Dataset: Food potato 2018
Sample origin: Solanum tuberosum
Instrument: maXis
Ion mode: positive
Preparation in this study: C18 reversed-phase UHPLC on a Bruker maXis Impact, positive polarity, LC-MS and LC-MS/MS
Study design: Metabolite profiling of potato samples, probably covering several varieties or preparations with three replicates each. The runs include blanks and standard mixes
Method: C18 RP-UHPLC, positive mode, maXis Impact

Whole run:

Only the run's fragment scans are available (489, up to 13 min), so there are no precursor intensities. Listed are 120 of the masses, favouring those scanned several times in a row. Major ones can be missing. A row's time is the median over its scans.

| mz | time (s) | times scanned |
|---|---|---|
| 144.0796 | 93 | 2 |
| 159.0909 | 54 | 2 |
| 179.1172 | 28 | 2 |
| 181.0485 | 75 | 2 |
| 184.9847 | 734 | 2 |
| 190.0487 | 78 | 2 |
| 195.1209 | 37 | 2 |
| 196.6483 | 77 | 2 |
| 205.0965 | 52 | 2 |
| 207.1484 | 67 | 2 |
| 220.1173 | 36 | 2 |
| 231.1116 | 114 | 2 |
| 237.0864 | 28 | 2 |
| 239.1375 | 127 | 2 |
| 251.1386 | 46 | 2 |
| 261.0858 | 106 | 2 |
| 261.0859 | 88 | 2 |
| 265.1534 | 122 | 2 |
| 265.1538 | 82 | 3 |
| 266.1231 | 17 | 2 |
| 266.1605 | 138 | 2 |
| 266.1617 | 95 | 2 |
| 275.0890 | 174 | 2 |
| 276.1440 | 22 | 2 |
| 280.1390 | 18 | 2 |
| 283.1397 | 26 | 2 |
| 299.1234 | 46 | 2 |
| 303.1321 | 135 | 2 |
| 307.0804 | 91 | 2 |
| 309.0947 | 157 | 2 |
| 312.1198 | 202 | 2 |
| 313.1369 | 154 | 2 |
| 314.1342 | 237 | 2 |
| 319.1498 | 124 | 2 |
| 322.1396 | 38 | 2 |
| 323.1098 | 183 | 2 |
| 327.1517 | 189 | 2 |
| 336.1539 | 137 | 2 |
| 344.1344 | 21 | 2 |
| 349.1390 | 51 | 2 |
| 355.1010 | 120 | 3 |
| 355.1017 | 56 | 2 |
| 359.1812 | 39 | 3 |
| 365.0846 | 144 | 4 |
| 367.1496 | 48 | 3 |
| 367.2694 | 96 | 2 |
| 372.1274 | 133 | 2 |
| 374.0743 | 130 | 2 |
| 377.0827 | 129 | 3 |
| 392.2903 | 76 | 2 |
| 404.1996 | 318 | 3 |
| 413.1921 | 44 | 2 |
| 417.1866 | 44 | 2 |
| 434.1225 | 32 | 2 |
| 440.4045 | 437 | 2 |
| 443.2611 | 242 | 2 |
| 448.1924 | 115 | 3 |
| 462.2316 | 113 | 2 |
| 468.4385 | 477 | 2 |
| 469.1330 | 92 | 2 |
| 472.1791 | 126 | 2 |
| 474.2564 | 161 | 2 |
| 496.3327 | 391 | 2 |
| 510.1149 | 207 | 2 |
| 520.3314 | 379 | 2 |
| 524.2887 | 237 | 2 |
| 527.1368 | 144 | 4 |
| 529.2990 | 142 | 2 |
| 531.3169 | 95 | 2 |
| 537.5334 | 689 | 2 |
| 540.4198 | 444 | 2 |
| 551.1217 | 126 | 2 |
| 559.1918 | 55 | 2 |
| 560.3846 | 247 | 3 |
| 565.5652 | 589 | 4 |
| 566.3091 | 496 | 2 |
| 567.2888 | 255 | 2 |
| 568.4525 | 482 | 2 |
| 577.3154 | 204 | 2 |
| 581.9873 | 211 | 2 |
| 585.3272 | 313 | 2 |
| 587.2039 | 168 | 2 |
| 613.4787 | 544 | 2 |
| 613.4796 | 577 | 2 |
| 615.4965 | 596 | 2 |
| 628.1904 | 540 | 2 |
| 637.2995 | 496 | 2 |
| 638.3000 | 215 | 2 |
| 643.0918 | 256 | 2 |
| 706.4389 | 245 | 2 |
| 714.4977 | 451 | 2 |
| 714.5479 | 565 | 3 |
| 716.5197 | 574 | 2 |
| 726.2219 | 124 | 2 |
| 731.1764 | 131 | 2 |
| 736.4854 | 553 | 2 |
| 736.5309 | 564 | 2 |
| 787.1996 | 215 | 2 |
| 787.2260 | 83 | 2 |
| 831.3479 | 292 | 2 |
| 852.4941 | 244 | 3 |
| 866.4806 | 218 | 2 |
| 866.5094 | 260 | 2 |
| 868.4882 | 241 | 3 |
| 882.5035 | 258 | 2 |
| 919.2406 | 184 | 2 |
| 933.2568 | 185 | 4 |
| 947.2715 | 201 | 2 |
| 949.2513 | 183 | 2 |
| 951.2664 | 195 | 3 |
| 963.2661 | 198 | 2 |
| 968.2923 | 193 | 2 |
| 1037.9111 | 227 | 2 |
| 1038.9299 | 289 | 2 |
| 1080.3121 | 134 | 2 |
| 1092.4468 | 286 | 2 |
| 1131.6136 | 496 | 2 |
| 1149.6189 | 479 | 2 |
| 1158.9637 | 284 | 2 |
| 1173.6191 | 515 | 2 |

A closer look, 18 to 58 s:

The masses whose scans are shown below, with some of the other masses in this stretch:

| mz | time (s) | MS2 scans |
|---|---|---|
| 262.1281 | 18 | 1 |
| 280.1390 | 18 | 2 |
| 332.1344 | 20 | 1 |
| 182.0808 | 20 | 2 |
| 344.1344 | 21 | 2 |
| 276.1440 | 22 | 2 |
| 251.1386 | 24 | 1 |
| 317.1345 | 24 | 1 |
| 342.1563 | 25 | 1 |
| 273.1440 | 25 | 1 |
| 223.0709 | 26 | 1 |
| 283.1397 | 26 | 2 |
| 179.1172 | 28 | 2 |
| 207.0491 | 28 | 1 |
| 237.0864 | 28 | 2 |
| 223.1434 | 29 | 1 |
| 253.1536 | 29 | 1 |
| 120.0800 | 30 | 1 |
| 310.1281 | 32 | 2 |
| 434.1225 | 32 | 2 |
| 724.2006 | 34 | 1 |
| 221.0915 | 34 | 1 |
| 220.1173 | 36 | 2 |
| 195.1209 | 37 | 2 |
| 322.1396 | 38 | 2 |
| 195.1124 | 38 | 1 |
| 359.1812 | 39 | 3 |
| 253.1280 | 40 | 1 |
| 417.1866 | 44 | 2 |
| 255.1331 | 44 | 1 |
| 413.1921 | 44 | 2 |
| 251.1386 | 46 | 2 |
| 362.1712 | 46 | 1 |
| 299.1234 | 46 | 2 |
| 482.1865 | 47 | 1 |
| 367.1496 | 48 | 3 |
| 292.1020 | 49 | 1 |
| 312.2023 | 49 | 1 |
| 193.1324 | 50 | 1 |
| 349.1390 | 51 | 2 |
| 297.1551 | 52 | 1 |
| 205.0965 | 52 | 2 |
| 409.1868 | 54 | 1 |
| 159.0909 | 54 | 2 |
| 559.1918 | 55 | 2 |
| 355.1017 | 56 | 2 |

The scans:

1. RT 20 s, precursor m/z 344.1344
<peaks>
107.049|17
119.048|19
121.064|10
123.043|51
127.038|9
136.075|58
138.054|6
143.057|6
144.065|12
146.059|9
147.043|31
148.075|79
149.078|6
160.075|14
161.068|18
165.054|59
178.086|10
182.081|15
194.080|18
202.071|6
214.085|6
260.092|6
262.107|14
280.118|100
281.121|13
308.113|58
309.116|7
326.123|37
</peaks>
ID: Likely N-Fructosyl tyrosine, O=C(O)C(Cc1ccc(O)cc1)NCC1(O)OC(CO)C(O)C1O or a close isomer (C15H21NO8, [M+H]+). Estimated probability 0.81. Likely class: Carboxylic acids and derivatives.
Possible structures for C15H21NO8 [M+H]+ (probability): N-(1-deoxy-fructopyranos-1-yl)-tyrosine betaine, O=C(O)C(Cc1ccc(O)cc1)NCC1(O)OCC(O)C(O)C1O 16% | N-Fructosyl tyrosine, O=C(O)C(Cc1ccc(O)cc1)NCC1(O)OC(CO)C(O)C1O 16% | O=C(O)C(Cc1ccc(O)cc1)NCC(=O)C(O)C(O)C(O)CO 4% | none of these 64%

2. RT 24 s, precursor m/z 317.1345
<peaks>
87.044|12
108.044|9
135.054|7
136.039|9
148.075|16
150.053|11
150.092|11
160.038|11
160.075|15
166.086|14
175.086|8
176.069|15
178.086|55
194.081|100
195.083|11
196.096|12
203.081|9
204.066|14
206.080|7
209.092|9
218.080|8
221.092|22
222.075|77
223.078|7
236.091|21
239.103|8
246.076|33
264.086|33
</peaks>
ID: Ion formula probably C13H21N2O7+. Estimated probability 0.61.

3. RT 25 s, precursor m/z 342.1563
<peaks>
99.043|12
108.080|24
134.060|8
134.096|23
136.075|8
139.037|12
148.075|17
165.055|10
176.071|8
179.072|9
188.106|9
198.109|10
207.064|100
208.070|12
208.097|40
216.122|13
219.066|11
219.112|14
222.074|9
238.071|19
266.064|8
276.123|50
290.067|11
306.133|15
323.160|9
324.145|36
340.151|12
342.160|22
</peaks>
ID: Ion formula probably C16H24NO7+. Estimated probability 0.54.

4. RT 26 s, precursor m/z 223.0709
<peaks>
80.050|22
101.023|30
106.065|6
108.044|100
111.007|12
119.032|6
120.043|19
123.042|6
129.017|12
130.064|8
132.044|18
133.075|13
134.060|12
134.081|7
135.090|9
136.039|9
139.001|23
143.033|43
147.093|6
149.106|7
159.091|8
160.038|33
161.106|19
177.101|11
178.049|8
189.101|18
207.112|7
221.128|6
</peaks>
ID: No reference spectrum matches. Candidate ion formulas, none certain: C10H11N2O4+ 0.85. If right, neutral C10H10N2O4, [M+H]+. Small ions: 111.007 C5H3O3+, 80.050 C5H6N+.

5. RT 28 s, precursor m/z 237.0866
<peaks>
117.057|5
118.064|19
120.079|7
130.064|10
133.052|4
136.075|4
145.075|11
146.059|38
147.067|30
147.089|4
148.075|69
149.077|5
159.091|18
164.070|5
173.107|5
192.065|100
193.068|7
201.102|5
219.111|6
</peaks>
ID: Likely formula C11H12N2O4 ([M+H]+, ion C11H13N2O4+). Estimated probability 0.93.

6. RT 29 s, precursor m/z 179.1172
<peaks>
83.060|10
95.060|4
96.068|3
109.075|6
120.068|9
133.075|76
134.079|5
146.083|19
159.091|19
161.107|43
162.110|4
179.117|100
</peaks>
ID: Composition C10H15N2O+; not identified further. Estimated probability 0.99.

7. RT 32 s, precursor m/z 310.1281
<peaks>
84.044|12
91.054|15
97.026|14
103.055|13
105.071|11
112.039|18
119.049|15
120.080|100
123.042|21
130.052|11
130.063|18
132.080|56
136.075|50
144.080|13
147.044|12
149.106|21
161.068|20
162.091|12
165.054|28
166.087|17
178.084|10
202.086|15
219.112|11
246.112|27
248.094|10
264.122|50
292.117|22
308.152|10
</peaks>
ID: Composition C15H20NO6+; not identified further. Estimated probability 0.99. Likely class: Carboxylic acids and derivatives.
Possible structures for C15H21NO7 [M+H-H2O]+ (probability): O=CC(NC(Cc1ccccc1)C(=O)O)C(O)C(O)C(O)CO 27% | none of these 73%

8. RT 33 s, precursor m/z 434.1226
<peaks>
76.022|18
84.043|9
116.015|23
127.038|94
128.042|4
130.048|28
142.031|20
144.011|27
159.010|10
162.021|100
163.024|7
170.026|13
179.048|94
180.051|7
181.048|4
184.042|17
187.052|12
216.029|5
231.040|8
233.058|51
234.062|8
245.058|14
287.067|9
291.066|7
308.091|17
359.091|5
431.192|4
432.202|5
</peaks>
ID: Likely formula C16H23N3O9S ([M+H]+, ion C16H24N3O9S+). Estimated probability 0.96. Likely class: Carboxylic acids and derivatives.

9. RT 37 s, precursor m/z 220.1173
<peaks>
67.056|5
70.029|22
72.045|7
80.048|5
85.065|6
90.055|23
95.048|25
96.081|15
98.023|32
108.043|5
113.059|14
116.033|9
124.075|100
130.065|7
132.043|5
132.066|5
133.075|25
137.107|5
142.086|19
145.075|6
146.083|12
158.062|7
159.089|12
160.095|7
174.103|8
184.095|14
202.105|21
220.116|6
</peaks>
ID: C9H17NO5, seen as [M+H]+; assigned to pantothenic acid, CC(C)(CO)C(O)C(=O)NCCC(=O)O. Estimated probability 0.91. Likely class: Organooxygen compounds.
Possible structures for C9H17NO5 [M+H]+ (probability): pantothenic acid, CC(C)(CO)C(O)C(=O)NCCC(=O)O 91% | none of these 9%

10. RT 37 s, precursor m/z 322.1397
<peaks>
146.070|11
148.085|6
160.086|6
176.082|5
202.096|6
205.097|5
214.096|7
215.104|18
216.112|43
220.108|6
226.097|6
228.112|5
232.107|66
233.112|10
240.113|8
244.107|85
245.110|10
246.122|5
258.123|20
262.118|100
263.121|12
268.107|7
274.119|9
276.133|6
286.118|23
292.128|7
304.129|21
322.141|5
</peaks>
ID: Likely formula C15H19N3O5 ([M+H]+, ion C15H20N3O5+). Estimated probability 0.98.

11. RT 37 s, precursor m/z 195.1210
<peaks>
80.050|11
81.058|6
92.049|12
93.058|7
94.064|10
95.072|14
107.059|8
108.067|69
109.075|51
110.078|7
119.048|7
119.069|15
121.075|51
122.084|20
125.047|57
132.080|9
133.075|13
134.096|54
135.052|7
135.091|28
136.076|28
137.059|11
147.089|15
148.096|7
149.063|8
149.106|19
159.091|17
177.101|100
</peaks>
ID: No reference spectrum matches. No formula scored well. Small ions: 119.069 C5H11O3+.

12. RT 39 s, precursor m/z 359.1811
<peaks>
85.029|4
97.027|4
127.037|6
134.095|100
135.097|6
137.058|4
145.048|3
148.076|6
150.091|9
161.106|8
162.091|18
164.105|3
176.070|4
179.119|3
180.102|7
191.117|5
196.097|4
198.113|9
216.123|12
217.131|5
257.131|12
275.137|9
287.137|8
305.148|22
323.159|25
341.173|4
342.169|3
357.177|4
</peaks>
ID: Likely formula C16H26N2O7 ([M+H]+, ion C16H27N2O7+). Estimated probability 0.81.
Possible structures for C16H26N2O7 [M+H]+ (probability): O=Cc1ccc(CO)n1CCCCNCC(=O)C(O)C(O)C(O)CO (in silico) 15% | none of these 85%

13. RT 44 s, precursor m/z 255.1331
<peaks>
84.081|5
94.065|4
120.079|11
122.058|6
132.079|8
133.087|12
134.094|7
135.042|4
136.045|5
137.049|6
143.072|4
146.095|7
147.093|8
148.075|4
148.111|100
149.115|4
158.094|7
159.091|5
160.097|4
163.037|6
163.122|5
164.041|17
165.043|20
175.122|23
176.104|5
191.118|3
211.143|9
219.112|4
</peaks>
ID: Ion formula probably C12H19N2O4+. Estimated probability 0.55.
Possible structures for C12H18N2O4 [M+H]+ (probability): pyrraline, NC(CCCCn1c(C=O)ccc1CO)C(=O)O 16% | none of these 84%

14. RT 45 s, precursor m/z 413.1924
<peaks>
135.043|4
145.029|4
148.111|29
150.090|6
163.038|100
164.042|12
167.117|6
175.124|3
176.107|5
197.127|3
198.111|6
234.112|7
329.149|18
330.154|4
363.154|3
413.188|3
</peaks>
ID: Likely formula C19H28N2O8 ([M+H]+, ion C19H29N2O8+). Estimated probability 0.95. Likely class: Cinnamic acids and derivatives.
Possible structures for C19H28N2O8 [M+H]+ (probability): O=C(C=Cc1ccc(O)c(O)c1)NCCCCNCC(=O)C(O)C(O)C(O)CO (in silico) 18% | none of these 82%

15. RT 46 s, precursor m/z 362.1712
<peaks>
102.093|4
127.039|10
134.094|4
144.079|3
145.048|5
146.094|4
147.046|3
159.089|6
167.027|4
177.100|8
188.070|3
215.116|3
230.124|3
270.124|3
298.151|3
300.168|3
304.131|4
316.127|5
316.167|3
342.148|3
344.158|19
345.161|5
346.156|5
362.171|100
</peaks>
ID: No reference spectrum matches. Candidate ion formulas, none certain: C15H28N3O5S+ 0.14. Precursor loses H2O to 344.158, CH2O2 to 316.167, C2H6O to 316.127.

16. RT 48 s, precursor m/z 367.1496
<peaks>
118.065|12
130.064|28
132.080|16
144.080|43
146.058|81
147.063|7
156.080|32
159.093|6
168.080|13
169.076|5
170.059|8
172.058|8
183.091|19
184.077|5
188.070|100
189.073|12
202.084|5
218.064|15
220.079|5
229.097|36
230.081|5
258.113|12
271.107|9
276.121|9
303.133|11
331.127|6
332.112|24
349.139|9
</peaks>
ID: [M+H]+ of C17H22N2O7. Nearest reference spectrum 1-beta-D-Glucopyranosyl-L-tryptophan, NC(Cc1cn(C2OC(CO)C(O)C(O)C2O)c2ccccc12)C(=O)O; the fit is partial, so an isomer is as likely. Compound class: Nucleosides, nucleotides, and analogues > Nucleoside and nucleotide analogues.

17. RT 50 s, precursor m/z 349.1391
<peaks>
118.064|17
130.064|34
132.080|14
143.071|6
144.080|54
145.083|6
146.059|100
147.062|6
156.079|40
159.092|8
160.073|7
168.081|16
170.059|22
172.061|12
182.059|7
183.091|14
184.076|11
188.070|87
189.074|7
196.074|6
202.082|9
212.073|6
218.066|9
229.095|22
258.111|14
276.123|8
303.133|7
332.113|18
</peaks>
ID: Comes out with scan 16, and together they fit one molecule, C17H22N2O7, as [M+H]+ there and [M+H-H2O]+ here. The ion is then C17H21N2O6+.

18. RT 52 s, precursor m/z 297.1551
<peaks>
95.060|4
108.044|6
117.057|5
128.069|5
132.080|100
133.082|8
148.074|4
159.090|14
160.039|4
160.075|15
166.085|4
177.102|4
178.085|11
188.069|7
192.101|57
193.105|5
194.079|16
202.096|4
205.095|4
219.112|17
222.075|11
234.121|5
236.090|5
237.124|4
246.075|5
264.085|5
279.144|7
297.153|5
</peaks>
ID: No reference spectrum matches. Candidate ion formulas, none certain: C13H21N4O4+ 0.62. If right, neutral C13H20N4O4, [M+H]+.

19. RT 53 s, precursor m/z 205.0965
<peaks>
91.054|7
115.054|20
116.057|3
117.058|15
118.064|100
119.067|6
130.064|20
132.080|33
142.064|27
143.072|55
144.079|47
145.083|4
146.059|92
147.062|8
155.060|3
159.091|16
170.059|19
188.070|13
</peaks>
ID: Tryptophan, C11H12N2O2, [M+H]+, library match (level 2). SMILES NC(Cc1c[nH]c2ccccc12)C(=O)O Isomers are not excluded. Class: Indoles and derivatives.

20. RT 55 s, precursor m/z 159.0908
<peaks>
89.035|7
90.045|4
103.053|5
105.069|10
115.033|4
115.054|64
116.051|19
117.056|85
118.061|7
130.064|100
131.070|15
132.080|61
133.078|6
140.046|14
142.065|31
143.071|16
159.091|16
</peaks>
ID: Likely formula C10H10N2 ([M+H]+, ion C10H11N2+). Estimated probability 0.94. Likely class: Indoles and derivatives.
Possible structures for C10H10N2 [M+H]+ (probability): 1,2,3,4-tetrahydropyrrolo[2,3-b]indole, c1ccc2c3c([nH]c2c1)NCC3 39% | 3-(aziridin-2-yl)-1H-indole, c1ccc2c(C3CN3)c[nH]c2c1 10% | 2-(1H-indol-3-yl)ethanimine, N=CCc1c[nH]c2ccccc12 6% | none of these 45%

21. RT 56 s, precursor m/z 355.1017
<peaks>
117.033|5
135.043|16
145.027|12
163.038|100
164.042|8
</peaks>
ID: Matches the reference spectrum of Chlorogenic Acid. Formula C16H18O9, ion [M+H]+, structure O=C(C=Cc1ccc(O)c(O)c1)OC1CC(O)(C(=O)O)CC(O)C1O. Could also be Cryptochlorogenic acid (O=C(C=Cc1ccc(O)c(O)c1)OC1C(O)CC(O)(C(=O)O)CC1O). Class: Organic oxygen compounds / Organooxygen compounds.

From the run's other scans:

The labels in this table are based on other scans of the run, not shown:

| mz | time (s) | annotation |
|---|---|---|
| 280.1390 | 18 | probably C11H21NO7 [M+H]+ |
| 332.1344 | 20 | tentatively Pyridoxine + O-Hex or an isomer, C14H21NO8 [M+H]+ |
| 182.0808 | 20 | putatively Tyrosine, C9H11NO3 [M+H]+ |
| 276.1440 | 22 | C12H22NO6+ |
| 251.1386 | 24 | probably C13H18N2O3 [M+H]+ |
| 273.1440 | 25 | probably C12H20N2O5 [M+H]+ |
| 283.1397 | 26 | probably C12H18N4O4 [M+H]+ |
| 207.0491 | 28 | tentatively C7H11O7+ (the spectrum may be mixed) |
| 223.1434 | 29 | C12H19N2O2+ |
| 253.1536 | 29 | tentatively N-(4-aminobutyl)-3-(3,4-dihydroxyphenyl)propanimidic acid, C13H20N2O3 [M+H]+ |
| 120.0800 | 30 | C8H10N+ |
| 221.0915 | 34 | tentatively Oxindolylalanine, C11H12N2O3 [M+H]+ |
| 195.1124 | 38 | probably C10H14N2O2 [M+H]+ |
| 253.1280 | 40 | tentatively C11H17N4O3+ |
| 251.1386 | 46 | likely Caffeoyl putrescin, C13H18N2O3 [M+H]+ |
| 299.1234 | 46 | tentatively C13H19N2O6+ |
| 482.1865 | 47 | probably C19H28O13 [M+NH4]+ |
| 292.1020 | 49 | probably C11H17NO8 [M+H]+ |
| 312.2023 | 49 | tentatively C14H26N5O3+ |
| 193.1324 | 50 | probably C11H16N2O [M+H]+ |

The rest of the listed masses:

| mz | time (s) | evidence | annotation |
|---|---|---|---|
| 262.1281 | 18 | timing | probably [M+H-H2O]+ of the molecule that gives 280.1390 (C11H21NO7) |
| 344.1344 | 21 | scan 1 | likely N-Fructosyl tyrosine or an isomer, C15H21NO8 [M+H]+ |
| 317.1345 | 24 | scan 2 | tentatively C13H21N2O7+ |
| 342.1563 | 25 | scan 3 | tentatively C16H24NO7+ |
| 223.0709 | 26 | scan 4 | unknown |
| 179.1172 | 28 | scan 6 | C10H15N2O+ |
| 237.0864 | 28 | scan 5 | probably C11H12N2O4 [M+H]+ |
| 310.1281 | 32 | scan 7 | C15H20NO6+ |
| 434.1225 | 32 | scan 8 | probably C16H23N3O9S [M+H]+ |
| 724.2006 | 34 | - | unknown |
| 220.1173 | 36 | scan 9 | pantothenic acid, C9H17NO5 [M+H]+ |
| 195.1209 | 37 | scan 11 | unknown |
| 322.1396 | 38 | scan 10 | probably C15H19N3O5 [M+H]+ |
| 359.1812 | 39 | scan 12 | probably C16H26N2O7 [M+H]+ |
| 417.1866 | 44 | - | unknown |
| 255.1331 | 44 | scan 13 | tentatively C12H19N2O4+ |
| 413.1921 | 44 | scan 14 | probably C19H28N2O8 [M+H]+ |
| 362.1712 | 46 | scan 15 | unknown |
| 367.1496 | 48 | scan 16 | tentatively 1-beta-D-Glucopyranosyl-L-tryptophan or an isomer, C17H22N2O7 [M+H]+ |
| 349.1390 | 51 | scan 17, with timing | probably [M+H-H2O]+ of the molecule that gives 367.1496 (tentatively 1-beta-D-Glucopyranosyl-L-tryptophan or an isomer) |
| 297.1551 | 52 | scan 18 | unknown |
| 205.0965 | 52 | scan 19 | putatively Tryptophan, C11H12N2O2 [M+H]+ |
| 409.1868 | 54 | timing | probably [2M+H]+ of the molecule that gives 205.0965 (putatively Tryptophan) |
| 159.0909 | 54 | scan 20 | probably C10H10N2 [M+H]+ |
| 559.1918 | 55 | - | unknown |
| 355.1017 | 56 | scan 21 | putatively Chlorogenic Acid or an isomer, C16H18O9 [M+H]+ |

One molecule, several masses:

- At 18 s, 2 masses probably come from one molecule, C11H21NO7: 280.1390 [M+H]+ and 262.1281 [M+H-H2O]+.
- At 48 s, 2 masses probably come from one molecule, tentatively 1-beta-D-Glucopyranosyl-L-tryptophan or an isomer (C17H22N2O7): 367.1496 [M+H]+ and 349.1390 [M+H-H2O]+.
- At 52 s, 2 masses probably come from one molecule, putatively Tryptophan (C11H12N2O2): 205.0965 [M+H]+ and 409.1868 [2M+H]+.